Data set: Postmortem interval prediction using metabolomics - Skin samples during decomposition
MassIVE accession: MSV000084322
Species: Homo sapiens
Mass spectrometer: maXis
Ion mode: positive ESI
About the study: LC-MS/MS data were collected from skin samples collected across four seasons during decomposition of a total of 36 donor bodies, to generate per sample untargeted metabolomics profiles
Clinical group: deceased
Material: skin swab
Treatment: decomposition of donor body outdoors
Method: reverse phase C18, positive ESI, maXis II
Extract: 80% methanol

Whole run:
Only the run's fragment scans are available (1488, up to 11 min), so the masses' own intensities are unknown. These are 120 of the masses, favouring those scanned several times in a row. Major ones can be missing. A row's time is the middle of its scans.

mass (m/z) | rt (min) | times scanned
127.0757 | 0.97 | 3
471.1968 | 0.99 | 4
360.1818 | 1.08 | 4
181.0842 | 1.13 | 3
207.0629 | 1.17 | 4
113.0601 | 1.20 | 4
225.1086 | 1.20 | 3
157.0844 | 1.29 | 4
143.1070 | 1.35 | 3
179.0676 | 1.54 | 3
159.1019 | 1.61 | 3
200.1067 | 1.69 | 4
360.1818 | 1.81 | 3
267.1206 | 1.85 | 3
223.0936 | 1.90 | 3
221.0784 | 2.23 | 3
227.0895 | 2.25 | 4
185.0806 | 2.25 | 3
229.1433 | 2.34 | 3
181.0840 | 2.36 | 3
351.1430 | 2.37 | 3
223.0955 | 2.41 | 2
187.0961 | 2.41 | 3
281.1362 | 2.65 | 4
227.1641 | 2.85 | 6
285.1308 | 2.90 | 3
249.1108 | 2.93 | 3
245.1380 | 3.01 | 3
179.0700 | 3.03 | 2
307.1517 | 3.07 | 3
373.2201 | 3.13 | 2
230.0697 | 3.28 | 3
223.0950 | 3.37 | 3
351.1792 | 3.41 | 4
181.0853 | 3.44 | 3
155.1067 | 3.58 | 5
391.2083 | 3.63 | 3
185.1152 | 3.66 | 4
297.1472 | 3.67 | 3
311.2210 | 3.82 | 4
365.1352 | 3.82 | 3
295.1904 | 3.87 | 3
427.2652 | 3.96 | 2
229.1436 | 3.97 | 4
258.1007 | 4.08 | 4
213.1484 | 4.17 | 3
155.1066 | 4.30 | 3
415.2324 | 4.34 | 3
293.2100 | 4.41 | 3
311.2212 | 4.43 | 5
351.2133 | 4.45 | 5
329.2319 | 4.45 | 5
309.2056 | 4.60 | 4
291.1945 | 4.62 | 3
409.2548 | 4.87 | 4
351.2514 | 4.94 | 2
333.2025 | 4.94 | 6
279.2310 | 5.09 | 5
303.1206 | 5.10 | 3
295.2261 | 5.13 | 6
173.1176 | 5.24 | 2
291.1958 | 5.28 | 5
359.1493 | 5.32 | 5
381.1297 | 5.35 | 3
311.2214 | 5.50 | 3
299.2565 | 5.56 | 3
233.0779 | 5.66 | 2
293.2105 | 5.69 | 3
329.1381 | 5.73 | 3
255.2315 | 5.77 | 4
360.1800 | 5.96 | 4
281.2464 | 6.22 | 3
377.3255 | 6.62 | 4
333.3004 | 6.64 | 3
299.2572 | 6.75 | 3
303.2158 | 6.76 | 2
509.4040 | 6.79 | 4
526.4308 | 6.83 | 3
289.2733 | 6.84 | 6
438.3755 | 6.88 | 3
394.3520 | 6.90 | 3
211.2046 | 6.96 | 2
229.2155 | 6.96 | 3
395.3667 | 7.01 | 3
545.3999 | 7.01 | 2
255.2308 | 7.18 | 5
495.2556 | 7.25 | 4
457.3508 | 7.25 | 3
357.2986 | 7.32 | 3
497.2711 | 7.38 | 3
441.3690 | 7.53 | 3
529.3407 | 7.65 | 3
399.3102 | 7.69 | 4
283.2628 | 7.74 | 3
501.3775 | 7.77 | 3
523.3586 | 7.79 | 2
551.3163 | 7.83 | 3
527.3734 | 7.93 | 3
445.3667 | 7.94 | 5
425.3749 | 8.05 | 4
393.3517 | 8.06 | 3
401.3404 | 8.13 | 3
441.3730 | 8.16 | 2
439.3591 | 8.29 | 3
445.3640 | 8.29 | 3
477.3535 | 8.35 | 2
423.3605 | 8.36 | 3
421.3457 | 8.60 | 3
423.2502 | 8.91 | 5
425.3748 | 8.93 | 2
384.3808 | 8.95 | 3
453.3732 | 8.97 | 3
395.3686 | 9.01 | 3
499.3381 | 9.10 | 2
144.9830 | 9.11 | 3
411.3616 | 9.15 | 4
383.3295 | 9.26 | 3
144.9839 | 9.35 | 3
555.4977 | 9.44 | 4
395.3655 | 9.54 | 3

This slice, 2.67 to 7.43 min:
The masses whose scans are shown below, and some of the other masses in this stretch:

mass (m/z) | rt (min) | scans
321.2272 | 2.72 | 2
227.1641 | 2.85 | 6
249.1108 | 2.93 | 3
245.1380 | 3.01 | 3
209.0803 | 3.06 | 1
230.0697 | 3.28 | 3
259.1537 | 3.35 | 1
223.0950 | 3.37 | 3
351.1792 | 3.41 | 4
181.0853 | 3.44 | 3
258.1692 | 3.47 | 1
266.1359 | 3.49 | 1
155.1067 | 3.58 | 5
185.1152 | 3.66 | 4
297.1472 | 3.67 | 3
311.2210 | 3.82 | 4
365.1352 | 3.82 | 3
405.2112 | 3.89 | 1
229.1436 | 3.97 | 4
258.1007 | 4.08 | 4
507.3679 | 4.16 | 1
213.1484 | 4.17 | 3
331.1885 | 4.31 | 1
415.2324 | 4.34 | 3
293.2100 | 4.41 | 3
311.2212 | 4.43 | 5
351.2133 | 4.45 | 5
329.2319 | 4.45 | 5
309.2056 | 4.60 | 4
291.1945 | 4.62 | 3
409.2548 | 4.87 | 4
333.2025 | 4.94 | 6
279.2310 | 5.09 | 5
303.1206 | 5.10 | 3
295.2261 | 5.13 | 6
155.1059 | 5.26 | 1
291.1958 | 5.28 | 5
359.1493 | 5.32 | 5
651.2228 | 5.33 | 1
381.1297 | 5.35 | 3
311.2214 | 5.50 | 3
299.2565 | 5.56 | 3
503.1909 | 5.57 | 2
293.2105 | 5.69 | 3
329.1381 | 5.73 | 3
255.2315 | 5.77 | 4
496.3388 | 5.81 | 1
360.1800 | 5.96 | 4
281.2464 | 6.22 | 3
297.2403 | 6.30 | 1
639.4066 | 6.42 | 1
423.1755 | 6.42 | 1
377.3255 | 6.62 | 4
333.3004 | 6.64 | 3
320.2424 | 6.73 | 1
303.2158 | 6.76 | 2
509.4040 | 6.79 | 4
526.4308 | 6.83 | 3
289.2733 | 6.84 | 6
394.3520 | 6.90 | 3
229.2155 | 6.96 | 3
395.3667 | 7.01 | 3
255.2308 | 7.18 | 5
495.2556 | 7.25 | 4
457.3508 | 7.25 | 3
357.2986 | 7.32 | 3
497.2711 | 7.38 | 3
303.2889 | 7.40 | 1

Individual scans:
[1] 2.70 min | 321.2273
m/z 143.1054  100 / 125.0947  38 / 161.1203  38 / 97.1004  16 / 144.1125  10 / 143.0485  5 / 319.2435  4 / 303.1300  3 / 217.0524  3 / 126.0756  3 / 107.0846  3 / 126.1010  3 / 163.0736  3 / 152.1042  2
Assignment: Ion formula C16H33O6+; adduct and structure open. Estimated probability 0.99.
Annotated peaks: 143.1054 = C8H15O2+; 125.0947 = C8H13O+; 97.1004 = C7H13+

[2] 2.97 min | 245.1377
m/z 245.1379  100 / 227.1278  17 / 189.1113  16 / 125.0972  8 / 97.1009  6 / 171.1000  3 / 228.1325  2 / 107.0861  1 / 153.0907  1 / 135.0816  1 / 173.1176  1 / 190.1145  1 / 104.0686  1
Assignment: Ion formula C12H21O5+; adduct and structure open. Estimated probability 0.96.
Annotated peaks: 245.1379 = C12H21O5+ (precursor); 227.1278 = C12H19O4+ (loss of H2O); 189.1113 = C9H17O4+ (loss of C3H4O); 173.1176 = C9H17O3+ (loss of C3H4O2); 171.1000 = C9H15O3+ (loss of C3H6O2); 153.0907 = C9H13O2+ (loss of C3H8O3); 135.0816 = C9H11O+; 125.0972 = C8H13O+; 107.0861 = C8H11+; 97.1009 = C7H13+

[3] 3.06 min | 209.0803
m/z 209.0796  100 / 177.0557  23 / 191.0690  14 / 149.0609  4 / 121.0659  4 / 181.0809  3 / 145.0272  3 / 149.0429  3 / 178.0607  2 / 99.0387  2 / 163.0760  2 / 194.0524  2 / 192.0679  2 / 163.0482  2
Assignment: Likely formula C11H12O4 ([M+H]+, ion C11H13O4+). Estimated probability 0.91.
Annotated peaks: 209.0796 = C11H13O4+ (precursor); 191.0690 = C11H11O3+ (loss of H2O); 177.0557 = C10H9O3+ (loss of CH4O); 163.0760 = C10H11O2+ (loss of CH2O2); 149.0609 = C9H9O2+ (loss of C2H4O2); 145.0272 = C9H5O2+; 121.0659 = C8H9O+ (loss of C3H4O3)
Chance of each structure for C11H12O4 [M+H]+: Sinapaldehyde, COc1cc(C=CC=O)cc(OC)c1O (33%); Methyl ferulate, COC(=O)C=Cc1ccc(O)c(OC)c1 (4%); something else (63%)

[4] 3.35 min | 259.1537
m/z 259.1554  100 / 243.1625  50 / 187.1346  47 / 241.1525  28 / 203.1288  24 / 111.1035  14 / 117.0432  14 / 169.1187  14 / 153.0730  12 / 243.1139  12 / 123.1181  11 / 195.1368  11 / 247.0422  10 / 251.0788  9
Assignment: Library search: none. No formula scored well. Precursor loses CH2O2 + H2O to 195.1368. By mass alone: 123.1181 C9H15+.

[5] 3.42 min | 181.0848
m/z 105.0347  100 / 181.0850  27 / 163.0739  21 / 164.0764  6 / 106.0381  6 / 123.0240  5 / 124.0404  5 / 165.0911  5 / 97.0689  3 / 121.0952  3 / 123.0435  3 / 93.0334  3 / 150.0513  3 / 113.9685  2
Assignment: Likely formula C10H12O3 ([M+H]+, ion C10H13O3+). Estimated probability 0.95.
Annotated peaks: 181.0850 = C10H13O3+ (precursor); 163.0739 = C10H11O2+ (loss of H2O); 105.0347 = C7H5O+ (loss of C3H8O2)
Chance of each structure for C10H12O3 [M+H]+: 3-hydroxypropyl benzoate, O=C(OCCCO)c1ccccc1 (30%); 2-hydroxypropyl benzoate, CC(O)COC(=O)c1ccccc1 (13%); something else (57%)

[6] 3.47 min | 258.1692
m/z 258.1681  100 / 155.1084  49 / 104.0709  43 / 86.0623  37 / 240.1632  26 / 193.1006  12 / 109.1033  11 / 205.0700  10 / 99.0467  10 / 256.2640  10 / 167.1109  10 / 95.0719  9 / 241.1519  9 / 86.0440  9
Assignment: Best ion formula, uncertain: C13H24NO4+.

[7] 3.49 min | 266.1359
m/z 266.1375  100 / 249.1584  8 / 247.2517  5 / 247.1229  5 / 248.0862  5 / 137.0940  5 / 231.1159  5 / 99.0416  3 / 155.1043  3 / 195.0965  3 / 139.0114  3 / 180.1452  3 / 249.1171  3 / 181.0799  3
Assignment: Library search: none. No formula scored well. Precursor loses C5H7NO3 to 137.0940.

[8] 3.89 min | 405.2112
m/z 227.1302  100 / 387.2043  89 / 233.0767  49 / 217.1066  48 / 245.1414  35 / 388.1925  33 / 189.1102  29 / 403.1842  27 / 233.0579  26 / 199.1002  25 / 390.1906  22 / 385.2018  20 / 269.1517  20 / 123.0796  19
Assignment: Formula C23H27F3N2O ([M+H]+), rings plus double bonds: 10. No structure assigned.
Annotated peaks: 388.1925 = C23H25F3NO+ (loss of NH3); 387.2043 = C23H26F3N2+ (loss of H2O); 269.1517 = C16H20F3+; 233.0767 = C14H11F2O+; 233.0579 = C14H8F3+; 189.1102 = C10H15F2O+; 123.0796 = C8H11O+

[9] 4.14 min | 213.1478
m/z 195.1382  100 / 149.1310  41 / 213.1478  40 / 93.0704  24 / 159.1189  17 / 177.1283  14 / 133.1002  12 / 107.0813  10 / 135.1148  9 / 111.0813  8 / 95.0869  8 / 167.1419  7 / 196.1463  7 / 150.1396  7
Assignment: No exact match. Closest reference: Loliolide, CC1(C)CC(O)CC2(C)OC(=O)C=C12 ([M+H]+ 197.1172), shifted by +16.0313 (+CH4). Ion C12H21O3+, neutral C12H20O3. The link is tentative.
Annotated peaks: 213.1478 = C12H21O3+ (precursor); 195.1382 = C12H19O2+ (loss of H2O); 177.1283 = C12H17O+ (loss of 2 H2O); 167.1419 = C11H19O+ (loss of CH2O2); 149.1310 = C11H17+ (loss of CH2O2 + H2O); 133.1002 = C10H13+; 111.0813 = C7H11O+; 95.0869 = C7H11+; 93.0704 = C7H9+

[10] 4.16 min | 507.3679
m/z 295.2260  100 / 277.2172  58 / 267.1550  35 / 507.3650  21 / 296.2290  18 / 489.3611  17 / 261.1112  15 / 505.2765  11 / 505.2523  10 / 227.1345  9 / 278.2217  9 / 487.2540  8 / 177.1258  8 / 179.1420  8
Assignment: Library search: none. No formula scored well. Precursor loses H2O to 489.3611.

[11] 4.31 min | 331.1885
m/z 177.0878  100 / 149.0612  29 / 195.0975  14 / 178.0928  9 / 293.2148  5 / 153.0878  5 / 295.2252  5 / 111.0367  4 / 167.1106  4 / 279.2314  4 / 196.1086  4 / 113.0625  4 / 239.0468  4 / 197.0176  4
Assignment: Ion formula C18H28NaO4+; adduct and structure open. Estimated probability 0.91.
Annotated peaks: 195.0975 = C9H16NaO3+; 177.0878 = C9H14NaO2+; 153.0878 = C7H14NaO2+; 149.0612 = C9H9O2+

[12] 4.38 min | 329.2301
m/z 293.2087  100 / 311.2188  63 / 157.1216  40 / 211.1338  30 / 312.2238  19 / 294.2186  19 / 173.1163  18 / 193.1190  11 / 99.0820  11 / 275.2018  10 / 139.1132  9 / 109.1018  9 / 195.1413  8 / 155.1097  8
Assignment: Likely formula C18H32O5 ([M+H]+, ion C18H33O5+). Estimated probability 0.82.
Annotated peaks: 311.2188 = C18H31O4+ (loss of H2O); 293.2087 = C18H29O3+ (loss of 2 H2O); 275.2018 = C18H27O2+ (loss of 3 H2O); 211.1338 = C12H19O3+; 173.1163 = C9H17O3+; 157.1216 = C9H17O2+; 139.1132 = C9H15O+; 109.1018 = C8H13+; 99.0820 = C6H11O+

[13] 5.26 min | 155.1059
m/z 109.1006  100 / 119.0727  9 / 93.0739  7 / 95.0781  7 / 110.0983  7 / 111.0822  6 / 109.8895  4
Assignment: Likely formula C9H14O2 ([M+H]+, ion C9H15O2+). Estimated probability 0.91.
Annotated peaks: 111.0822 = C7H11O+ (loss of C2H4O); 109.1006 = C8H13+ (loss of CH2O2)

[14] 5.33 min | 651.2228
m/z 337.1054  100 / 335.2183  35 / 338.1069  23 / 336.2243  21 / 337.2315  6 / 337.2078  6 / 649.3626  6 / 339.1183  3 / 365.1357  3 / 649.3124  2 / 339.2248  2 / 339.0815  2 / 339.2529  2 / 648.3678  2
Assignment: Ion formula C36H36NaO10+; adduct and structure open. Estimated probability 0.98.

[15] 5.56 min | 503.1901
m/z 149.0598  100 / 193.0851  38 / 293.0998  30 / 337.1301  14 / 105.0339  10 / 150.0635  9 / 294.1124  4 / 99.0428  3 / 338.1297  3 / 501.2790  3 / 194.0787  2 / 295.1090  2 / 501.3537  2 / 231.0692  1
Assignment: Likely formula C26H30O10 ([M+H]+, ion C26H31O10+). Estimated probability 0.98. Likely class: Benzene and substituted derivatives.
Annotated peaks: 337.1301 = C17H21O7+; 293.0998 = C15H17O6+; 193.0851 = C11H13O3+; 149.0598 = C9H9O2+; 105.0339 = C7H5O+
Chance of each structure for C26H30O10 [M+H]+: O=C(CCC(=O)OCCOCCOC(=O)c1ccccc1)OCCOCCOC(=O)c1ccccc1 (in silico) (22%); something else (78%)

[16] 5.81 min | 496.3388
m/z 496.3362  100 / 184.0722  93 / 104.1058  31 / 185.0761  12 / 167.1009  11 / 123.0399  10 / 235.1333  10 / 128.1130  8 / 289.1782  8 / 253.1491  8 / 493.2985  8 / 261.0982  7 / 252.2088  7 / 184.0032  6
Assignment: Lipid: LPC 16:0 (C24H50NO7P, [M+H]+).
Annotated peaks: 496.3362 = C24H51NO7P+ (precursor); 235.1333 = C14H19O3+; 184.0722 = C5H15NO4P+; 104.1058 = C5H14NO+

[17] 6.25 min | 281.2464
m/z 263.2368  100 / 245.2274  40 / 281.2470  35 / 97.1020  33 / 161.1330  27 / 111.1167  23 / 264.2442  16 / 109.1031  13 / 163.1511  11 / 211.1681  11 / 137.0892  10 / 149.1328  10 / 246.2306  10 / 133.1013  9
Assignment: Ion formula C18H33O2+; adduct and structure open. Estimated probability 1.00.
Annotated peaks: 281.2470 = C18H33O2+ (precursor); 263.2368 = C18H31O+ (loss of H2O); 245.2274 = C18H29+ (loss of 2 H2O); 211.1681 = C13H23O2+ (loss of C5H10); 149.1328 = C11H17+; 133.1013 = C10H13+; 111.1167 = C8H15+; 97.1020 = C7H13+

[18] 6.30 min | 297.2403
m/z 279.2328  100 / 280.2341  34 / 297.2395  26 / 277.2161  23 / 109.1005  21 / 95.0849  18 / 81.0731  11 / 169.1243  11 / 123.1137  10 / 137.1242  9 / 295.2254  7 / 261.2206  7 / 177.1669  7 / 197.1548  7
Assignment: Ion formula C18H33O3+; adduct and structure open. Estimated probability 1.00.
Annotated peaks: 297.2395 = C18H33O3+ (precursor); 279.2328 = C18H31O2+ (loss of H2O); 261.2206 = C18H29O+ (loss of 2 H2O); 197.1548 = C12H21O2+; 169.1243 = C10H17O2+; 109.1005 = C8H13+; 95.0849 = C7H11+

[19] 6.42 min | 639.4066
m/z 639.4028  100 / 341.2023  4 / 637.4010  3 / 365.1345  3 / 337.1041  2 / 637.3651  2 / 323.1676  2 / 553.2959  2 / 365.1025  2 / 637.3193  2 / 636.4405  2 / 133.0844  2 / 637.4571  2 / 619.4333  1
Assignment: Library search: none. No formula scored well.

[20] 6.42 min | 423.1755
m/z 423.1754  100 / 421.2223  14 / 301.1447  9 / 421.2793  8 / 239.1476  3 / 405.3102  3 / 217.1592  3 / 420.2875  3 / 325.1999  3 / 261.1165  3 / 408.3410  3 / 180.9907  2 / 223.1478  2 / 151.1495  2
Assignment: Best ion formula, uncertain: C23H28NaO6+. A better scan would help confirm this.

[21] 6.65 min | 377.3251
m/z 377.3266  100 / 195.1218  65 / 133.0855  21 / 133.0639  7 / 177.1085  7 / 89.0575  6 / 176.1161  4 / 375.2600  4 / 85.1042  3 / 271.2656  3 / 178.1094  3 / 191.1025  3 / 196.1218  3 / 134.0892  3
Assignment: Likely formula C21H44O5 ([M+H]+, ion C21H45O5+). Estimated probability 0.95. Likely class: Organooxygen compounds.
Annotated peaks: 377.3266 = C21H45O5+ (precursor); 271.2656 = C17H35O2+; 195.1218 = C8H19O5+
Chance of each structure for C21H44O5 [M+H]+: 2-[2-[2-(2-tridecoxyethoxy)ethoxy]ethoxy]ethanol, CCCCCCCCCCCCCOCCOCCOCCOCCO (38%); 1-[2-[2-[2-(2-pentoxyethoxy)ethoxy]ethoxy]ethoxy]octane, CCCCCCCCOCCOCCOCCOCCOCCCCC (4%); 1-[2-[2-[2-(2-hexoxyethoxy)ethoxy]ethoxy]ethoxy]heptane, CCCCCCCOCCOCCOCCOCCOCCCCCC (3%); something else (55%)

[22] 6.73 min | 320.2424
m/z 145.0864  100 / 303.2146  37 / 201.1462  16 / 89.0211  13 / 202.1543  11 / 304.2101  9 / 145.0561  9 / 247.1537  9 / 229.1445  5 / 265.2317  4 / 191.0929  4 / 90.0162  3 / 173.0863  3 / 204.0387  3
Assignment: Likely formula C16H30O5 ([M+NH4]+, ion C16H34NO5+). Estimated probability 0.96.
Annotated peaks: 304.2101 = C15H30NO5+ (loss of CH4); 303.2146 = C16H31O5+ (loss of NH3); 247.1537 = C12H23O5+ (loss of C4H11N); 145.0864 = C7H13O3+

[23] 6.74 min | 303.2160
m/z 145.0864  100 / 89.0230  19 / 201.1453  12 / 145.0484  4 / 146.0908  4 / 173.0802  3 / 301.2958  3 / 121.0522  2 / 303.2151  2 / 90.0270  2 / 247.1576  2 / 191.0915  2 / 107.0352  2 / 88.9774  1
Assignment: Elutes with scan 22, and the two masses fit one molecule, C16H30O5, as [M+NH4]+ there and [M+H]+ here. [M+H]+ of C16H30O5, probably dibutyl 2-butoxybutanedioate, CCCCOC(=O)CC(OCCCC)C(=O)OCCCC. Estimated probability 0.71.
Annotated peaks: 303.2151 = C16H31O5+ (precursor); 145.0864 = C7H13O3+; 145.0484 = C6H9O4+; 89.0230 = C3H5O3+
Chance of each structure for C16H30O5 [M+H]+: dibutyl 2-butoxybutanedioate, CCCCOC(=O)CC(OCCCC)C(=O)OCCCC (71%); bis(2-methylpropyl) 2-(2-methylpropoxy)butanedioate, CC(C)COC(=O)CC(OCC(C)C)C(=O)OCC(C)C (3%); something else (26%)

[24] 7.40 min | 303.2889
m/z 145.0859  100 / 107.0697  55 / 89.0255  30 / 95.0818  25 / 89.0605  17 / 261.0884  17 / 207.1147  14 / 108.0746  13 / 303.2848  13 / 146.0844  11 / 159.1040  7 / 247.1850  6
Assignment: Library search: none. No formula scored well. By mass alone: 107.0697 C4H11O3+, 89.0605 C4H9O2+. Commonly read as 89.0605 (polyethylene glycol unit), though other structures fit.

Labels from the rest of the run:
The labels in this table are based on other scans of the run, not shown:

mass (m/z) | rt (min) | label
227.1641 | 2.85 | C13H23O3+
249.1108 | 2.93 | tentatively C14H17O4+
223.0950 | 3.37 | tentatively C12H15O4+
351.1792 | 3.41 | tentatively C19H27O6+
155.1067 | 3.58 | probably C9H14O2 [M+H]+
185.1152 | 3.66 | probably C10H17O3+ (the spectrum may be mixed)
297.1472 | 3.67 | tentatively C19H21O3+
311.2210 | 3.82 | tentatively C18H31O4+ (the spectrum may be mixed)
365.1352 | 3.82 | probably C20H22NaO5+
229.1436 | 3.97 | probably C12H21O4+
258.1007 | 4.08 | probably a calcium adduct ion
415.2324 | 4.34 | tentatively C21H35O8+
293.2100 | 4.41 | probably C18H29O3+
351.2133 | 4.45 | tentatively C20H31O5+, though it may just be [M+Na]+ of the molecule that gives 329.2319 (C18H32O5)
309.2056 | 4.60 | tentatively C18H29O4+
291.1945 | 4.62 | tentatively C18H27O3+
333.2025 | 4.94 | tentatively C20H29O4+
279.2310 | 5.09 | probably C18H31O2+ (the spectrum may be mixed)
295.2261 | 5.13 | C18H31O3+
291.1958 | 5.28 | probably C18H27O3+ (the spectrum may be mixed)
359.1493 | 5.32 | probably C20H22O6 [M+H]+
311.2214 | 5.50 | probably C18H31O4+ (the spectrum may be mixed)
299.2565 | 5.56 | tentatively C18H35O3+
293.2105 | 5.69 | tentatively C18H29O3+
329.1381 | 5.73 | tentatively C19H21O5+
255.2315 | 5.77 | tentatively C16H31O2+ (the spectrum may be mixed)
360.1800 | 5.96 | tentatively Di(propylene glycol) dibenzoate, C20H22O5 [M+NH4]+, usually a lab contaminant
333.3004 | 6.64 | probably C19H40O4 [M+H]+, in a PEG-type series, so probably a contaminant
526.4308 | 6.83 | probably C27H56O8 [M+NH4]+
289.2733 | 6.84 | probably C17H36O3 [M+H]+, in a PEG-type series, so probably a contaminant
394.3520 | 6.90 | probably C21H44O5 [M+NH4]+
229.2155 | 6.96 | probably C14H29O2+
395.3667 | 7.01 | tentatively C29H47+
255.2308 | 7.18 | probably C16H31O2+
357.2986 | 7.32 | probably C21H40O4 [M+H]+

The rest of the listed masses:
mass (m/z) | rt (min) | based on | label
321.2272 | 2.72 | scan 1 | C16H33O6+
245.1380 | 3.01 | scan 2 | C12H21O5+
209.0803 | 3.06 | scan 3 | probably C11H12O4 [M+H]+
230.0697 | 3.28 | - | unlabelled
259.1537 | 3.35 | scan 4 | unlabelled
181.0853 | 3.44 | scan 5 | probably C10H12O3 [M+H]+
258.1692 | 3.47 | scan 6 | tentatively C13H24NO4+
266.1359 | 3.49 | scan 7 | unlabelled
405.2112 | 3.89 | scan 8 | probably C23H27F3N2O [M+H]+
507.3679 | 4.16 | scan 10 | unlabelled
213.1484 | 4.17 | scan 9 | probably C12H20O3 [M+H]+
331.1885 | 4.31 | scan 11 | C18H28NaO4+
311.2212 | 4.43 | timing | probably [M+H-H2O]+ of the molecule that gives 329.2319 (C18H32O5)
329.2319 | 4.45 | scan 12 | probably C18H32O5 [M+H]+
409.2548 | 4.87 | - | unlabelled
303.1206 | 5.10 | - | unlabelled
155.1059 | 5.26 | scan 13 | probably C9H14O2 [M+H]+
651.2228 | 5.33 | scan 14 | C36H36NaO10+
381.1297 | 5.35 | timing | probably [M+Na]+ of the molecule that gives 359.1493 (C20H22O6)
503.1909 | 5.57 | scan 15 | probably C26H30O10 [M+H]+
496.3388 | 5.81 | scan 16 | LPC 16:0, C24H50NO7P [M+H]+
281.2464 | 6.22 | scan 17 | C18H33O2+
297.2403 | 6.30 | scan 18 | C18H33O3+
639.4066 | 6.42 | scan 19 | unlabelled
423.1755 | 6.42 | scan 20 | tentatively C23H28NaO6+
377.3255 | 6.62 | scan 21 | probably C21H44O5 [M+H]+, in a PEG-type series, so probably a contaminant
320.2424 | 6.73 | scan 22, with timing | probably [M+NH4]+ of the molecule that gives 303.2158 (likely dibutyl 2-butoxybutanedioate), usually a lab contaminant
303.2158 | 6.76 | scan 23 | likely dibutyl 2-butoxybutanedioate, C16H30O5 [M+H]+, usually a lab contaminant
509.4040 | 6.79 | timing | probably [M+H]+ of the molecule that gives 526.4308 (C27H56O8)
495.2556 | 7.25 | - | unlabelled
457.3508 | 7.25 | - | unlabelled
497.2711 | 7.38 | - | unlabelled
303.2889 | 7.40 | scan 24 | unlabelled

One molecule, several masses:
- At 4.45 min, 2 masses probably come from one molecule, C18H32O5: 329.2319 [M+H]+ and 311.2212 [M+H-H2O]+.
- At 5.32 min, 2 masses probably come from one molecule, C20H22O6: 359.1493 [M+H]+ and 381.1297 [M+Na]+.
- At 6.76 min, 2 masses probably come from one molecule, likely dibutyl 2-butoxybutanedioate (C16H30O5), usually a lab contaminant: 303.2158 [M+H]+ and 320.2424 [M+NH4]+.
- At 6.83 min, 2 masses probably come from one molecule, C27H56O8: 526.4308 [M+NH4]+ and 509.4040 [M+H]+.